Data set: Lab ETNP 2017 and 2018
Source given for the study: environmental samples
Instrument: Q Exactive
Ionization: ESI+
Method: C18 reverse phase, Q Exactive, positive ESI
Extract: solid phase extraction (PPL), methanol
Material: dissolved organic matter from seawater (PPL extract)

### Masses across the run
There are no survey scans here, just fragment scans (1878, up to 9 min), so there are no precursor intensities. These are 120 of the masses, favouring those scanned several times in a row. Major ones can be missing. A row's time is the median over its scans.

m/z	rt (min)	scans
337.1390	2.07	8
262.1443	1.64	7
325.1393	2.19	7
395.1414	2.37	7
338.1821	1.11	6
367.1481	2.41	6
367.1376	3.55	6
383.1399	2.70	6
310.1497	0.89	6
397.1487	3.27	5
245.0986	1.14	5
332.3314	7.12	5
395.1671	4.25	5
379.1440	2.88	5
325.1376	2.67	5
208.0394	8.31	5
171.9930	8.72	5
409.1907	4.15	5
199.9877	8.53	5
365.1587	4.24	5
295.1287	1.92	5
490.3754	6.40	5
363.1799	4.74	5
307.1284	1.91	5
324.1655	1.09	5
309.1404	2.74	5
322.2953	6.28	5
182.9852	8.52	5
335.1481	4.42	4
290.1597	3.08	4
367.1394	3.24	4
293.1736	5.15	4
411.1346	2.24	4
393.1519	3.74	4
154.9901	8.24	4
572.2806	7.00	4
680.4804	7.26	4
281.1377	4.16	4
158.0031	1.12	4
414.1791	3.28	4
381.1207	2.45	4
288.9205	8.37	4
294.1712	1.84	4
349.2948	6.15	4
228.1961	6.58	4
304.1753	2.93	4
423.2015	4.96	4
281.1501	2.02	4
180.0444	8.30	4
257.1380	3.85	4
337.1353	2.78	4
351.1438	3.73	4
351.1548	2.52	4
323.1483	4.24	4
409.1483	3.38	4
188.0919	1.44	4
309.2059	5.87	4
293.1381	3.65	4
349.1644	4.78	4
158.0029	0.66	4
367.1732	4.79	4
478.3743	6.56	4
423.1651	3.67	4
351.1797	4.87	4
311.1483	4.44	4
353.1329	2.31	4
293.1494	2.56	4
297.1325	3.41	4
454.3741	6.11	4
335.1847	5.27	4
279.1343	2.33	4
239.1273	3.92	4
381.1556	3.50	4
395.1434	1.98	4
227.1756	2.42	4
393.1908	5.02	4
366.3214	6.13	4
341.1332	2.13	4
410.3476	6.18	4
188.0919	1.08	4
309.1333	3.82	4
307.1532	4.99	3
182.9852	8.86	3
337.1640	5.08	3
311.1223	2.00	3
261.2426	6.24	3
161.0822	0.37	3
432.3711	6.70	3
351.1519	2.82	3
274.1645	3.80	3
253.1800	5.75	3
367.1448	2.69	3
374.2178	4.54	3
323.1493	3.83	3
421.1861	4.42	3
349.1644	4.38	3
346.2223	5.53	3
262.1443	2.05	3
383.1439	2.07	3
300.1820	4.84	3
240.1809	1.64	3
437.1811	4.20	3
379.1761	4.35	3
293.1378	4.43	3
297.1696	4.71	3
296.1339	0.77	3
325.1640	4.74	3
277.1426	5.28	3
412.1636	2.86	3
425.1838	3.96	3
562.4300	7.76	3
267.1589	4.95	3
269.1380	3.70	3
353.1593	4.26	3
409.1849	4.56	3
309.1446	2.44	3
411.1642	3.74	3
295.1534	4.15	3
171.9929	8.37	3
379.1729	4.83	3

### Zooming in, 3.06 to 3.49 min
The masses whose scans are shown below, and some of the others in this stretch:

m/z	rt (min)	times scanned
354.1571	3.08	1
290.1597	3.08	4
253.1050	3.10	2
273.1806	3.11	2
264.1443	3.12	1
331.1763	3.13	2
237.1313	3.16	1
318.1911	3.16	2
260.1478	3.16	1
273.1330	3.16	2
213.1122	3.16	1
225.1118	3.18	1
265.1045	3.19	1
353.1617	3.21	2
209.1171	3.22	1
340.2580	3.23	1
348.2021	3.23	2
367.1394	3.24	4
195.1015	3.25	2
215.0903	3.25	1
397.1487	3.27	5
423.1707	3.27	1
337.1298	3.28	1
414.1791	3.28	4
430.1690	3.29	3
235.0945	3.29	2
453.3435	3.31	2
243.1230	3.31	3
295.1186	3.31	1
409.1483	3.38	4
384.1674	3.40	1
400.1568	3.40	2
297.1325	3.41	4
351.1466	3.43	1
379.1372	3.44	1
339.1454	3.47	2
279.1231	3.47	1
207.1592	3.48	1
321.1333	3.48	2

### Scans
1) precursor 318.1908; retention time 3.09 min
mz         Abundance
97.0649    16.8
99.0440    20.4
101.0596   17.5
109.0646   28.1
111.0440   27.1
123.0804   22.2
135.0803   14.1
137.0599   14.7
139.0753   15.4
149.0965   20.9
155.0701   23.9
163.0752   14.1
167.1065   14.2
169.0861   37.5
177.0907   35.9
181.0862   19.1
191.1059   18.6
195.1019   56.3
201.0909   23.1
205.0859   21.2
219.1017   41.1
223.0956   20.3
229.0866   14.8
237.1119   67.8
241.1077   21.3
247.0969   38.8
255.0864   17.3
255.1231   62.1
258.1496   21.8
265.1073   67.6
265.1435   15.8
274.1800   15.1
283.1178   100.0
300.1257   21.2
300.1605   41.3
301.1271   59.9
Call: Assigned product ions: 255.1231 C13H19O5+, 237.1119 C13H17O4+, 219.1017 C13H15O3+, 169.0861 C9H13O3+. Best ion formula, uncertain: C15H28NO6+.

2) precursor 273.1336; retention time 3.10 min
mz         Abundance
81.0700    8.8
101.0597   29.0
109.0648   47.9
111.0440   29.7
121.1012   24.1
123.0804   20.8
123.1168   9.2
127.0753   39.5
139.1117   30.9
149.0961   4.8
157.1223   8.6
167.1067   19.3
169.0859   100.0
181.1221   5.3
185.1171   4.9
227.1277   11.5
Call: Fragments: 169.0859 C9H13O3+, 139.1117 C9H15O+, 127.0753 C7H11O2+, 111.0440 C6H7O2+, 109.0648 C7H9O+, 101.0597 C5H9O2+. Composition C13H21O6+; not identified further.

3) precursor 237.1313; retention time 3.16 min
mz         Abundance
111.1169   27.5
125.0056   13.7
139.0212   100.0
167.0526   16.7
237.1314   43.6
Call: Peaks explained: 167.0526 C9H11OS+, 139.0212 C7H7OS+, 111.1169 C8H15+. Composition C14H21OS+; not identified further.

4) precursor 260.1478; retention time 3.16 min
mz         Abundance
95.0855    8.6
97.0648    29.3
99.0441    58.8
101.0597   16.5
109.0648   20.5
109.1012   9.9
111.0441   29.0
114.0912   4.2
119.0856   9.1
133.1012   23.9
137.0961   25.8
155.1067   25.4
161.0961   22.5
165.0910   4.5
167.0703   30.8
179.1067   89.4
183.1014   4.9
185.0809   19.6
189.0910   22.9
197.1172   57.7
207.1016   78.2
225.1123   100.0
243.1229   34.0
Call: Peaks explained: 225.1123 C12H17O4+, 179.1067 C11H15O2+. C12H22NO5+; most likely C12H18O5 as [M+NH4]+. No structure assigned.

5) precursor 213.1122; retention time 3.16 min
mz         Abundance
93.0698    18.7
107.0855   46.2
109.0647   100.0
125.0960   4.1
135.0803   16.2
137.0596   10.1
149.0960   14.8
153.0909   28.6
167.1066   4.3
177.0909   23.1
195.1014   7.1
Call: Fragment formulas: 177.0909 C11H13O2+, 153.0909 C9H13O2+, 109.0647 C7H9O+, 107.0855 C8H11+. Composition C11H17O4+; not identified further.

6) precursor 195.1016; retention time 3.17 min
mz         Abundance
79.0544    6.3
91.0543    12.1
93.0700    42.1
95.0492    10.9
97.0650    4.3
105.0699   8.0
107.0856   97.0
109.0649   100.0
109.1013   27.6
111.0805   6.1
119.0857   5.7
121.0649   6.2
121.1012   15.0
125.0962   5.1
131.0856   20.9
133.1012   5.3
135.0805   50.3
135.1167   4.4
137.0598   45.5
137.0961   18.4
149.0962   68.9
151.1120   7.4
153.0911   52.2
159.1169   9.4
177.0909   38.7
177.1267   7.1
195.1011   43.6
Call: Fragment formulas: 153.0911 C9H13O2+, 149.0962 C10H13O+, 137.0598 C8H9O2+, 135.0805 C9H11O+, 109.0649 C7H9O+, 107.0856 C8H11+. Composition C11H15O3+; not identified further.

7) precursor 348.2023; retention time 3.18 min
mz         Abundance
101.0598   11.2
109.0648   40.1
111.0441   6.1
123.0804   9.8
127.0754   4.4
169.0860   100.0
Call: Assigned ions: 169.0860 C9H13O3+, 127.0754 C7H11O2+, 111.0441 C6H7O2+, 109.0648 C7H9O+, 101.0598 C5H9O2+. C16H30NO7+; most likely C16H26O7 as [M+NH4]+. No structure assigned.

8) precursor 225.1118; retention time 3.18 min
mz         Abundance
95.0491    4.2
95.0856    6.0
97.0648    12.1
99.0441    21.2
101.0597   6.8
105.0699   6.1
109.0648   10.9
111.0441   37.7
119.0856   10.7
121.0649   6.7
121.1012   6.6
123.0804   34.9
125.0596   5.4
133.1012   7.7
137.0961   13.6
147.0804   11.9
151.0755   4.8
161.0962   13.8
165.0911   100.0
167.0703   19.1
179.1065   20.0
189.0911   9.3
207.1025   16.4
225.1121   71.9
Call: Assigned ions: 165.0911 C10H13O2+, 111.0441 C6H7O2+, 99.0441 C5H7O2+. Composition C12H17O4+; not identified further.

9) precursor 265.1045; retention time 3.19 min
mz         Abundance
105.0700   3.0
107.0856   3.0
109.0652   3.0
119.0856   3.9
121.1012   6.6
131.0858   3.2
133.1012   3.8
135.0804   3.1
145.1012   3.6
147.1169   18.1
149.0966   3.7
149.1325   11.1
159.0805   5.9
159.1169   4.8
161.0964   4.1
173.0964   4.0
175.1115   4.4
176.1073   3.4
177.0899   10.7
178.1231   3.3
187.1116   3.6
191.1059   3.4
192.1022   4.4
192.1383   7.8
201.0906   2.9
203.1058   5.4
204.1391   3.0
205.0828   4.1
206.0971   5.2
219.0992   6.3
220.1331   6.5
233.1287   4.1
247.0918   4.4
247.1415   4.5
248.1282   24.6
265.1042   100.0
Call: Mass differences fit CH2O2 to 219.0992, C2H4O2 to 205.0828. Assigned product ions: 219.0992 C11H16NaO3+, 205.0828 C10H14NaO3+, 173.0964 C12H13O+, 161.0964 C11H13O+, 159.0805 C11H11O+, 147.1169 C11H15+. Best ion formula, uncertain: C12H18NaO5+.

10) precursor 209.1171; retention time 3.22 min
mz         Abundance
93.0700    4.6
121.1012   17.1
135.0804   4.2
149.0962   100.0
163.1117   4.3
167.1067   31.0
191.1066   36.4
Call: Fragment formulas: 191.1066 C12H15O2+, 167.1067 C10H15O2+, 163.1117 C11H15O+, 149.0962 C10H13O+, 135.0804 C9H11O+, 93.0700 C7H9+. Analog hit: 3-hydroxy-4,6-nonadienoic acid | CCC=CC=CC(O)CC(=O)O | [M+H-H2O]+ | delta +56.0262 | +C3H4O. 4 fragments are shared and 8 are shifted. That gives C12H17O3+. The scaffold is a hypothesis.

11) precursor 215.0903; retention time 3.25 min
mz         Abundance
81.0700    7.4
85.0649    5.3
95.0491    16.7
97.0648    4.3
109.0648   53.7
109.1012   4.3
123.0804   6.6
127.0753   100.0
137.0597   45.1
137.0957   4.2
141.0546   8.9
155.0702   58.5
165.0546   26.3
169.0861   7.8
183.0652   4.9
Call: Fragment formulas: 155.0702 C8H11O3+, 137.0597 C8H9O2+, 127.0753 C7H11O2+, 109.0648 C7H9O+. Composition C10H15O5+; not identified further.

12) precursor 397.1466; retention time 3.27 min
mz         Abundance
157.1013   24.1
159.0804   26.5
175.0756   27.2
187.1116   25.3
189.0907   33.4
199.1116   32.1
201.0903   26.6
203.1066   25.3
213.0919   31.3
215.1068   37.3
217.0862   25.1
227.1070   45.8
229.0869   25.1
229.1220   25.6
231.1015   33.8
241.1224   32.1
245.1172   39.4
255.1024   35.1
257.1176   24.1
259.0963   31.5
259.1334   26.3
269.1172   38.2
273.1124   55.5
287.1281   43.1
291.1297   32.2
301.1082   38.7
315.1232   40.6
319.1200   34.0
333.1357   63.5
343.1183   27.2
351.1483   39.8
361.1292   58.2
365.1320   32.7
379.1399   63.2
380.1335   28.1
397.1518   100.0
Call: Assigned ions: 379.1399 C19H23O8+, 361.1292 C19H21O7+, 315.1232 C18H19O5+, 287.1281 C17H19O4+, 273.1124 C16H17O4+, 227.1070 C15H15O2+. C19H25O9+; most likely C19H24O9 as [M+H]+. No structure assigned.

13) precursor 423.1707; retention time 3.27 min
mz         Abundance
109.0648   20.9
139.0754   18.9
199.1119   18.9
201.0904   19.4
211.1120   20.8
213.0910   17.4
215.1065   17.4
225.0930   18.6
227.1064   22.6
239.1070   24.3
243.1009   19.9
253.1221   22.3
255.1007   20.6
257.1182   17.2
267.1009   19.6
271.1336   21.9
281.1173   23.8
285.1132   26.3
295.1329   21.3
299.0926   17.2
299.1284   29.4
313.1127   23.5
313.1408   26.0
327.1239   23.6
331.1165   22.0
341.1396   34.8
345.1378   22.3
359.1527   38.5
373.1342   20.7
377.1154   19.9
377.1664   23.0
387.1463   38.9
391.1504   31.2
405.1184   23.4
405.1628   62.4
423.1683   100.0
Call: Reads as metal adduct ion.

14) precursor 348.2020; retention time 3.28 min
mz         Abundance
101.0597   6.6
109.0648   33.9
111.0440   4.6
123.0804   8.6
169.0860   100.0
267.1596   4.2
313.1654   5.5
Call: Fragments: 169.0860 C9H13O3+, 109.0648 C7H9O+, 101.0597 C5H9O2+. C16H30NO7+; most likely C16H26O7 as [M+NH4]+. No structure assigned.

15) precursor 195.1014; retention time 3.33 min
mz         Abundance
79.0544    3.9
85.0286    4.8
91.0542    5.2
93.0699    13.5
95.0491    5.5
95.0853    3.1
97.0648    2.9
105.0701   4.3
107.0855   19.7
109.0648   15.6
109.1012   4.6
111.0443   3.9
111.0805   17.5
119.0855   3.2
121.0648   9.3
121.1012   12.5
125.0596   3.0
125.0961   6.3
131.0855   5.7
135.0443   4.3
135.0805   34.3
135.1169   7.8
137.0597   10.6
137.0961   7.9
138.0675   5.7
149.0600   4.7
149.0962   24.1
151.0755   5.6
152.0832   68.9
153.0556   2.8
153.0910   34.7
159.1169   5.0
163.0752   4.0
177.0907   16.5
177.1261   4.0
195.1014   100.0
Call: Fragments: 153.0910 C9H13O2+, 149.0962 C10H13O+, 135.0805 C9H11O+, 107.0855 C8H11+. Composition C11H15O3+; not identified further.

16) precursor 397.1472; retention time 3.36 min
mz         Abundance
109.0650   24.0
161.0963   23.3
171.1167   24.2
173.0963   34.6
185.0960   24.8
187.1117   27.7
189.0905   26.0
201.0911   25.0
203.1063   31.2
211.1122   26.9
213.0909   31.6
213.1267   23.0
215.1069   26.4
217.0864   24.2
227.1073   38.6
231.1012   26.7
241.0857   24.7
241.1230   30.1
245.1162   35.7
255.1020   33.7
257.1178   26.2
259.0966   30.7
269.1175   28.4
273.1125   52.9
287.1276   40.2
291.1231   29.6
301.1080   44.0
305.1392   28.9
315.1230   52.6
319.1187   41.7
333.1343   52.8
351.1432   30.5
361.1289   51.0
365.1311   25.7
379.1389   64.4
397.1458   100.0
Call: Reads as calcium adduct ion (CaC14H31NO7S+).

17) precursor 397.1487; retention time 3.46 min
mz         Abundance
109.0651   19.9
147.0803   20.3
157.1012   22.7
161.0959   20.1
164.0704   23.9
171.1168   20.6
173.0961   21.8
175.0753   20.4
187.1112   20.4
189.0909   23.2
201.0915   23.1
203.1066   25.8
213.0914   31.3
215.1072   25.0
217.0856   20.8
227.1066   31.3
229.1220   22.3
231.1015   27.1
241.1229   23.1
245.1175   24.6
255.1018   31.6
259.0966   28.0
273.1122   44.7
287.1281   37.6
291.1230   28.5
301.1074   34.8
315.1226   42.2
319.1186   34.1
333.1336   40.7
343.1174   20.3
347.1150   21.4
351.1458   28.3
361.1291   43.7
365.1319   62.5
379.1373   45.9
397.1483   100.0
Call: Mass differences fit H2O to 379.1373, 3 H2O to 343.1174, CH2O2 + H2O to 333.1336, C6H12O6 to 217.0856. C19H25O9+; most likely C19H24O9 as [M+H]+. No structure assigned.

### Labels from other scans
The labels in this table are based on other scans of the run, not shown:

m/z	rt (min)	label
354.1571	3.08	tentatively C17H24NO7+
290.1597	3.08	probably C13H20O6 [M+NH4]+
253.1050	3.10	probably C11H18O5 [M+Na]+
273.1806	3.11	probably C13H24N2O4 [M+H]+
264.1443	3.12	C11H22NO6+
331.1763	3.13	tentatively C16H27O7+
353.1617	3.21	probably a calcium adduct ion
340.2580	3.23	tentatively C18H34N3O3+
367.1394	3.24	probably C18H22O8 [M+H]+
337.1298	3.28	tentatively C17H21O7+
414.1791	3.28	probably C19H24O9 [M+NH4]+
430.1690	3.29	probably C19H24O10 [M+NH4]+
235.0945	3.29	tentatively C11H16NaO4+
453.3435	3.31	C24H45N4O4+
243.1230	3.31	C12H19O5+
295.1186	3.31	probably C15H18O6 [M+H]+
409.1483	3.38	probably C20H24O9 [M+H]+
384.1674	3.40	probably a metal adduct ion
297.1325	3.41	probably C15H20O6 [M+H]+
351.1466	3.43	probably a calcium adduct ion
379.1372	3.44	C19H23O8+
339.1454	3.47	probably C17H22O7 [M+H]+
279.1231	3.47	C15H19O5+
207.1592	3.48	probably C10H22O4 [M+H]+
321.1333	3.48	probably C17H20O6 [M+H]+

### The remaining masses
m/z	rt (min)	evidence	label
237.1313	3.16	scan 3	C14H21OS+
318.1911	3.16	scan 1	tentatively C15H28NO6+
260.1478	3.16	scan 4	probably C12H18O5 [M+NH4]+
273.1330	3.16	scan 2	C13H21O6+
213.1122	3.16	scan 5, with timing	probably [M+H-H2O]+ of the molecule that gives 253.1050 (C11H18O5)
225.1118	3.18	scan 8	C12H17O4+
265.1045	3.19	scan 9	tentatively C12H18NaO5+
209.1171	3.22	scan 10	C12H17O3+
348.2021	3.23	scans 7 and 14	probably C16H26O7 [M+NH4]+
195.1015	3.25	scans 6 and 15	C11H15O3+
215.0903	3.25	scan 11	C10H15O5+
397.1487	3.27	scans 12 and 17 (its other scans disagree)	probably C19H24O9 [M+H]+
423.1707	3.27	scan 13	probably a metal adduct ion
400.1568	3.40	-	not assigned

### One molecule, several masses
- At 3.10 min, 2 masses probably come from one molecule, C11H18O5: 253.1050 [M+Na]+ and 213.1122 [M+H-H2O]+.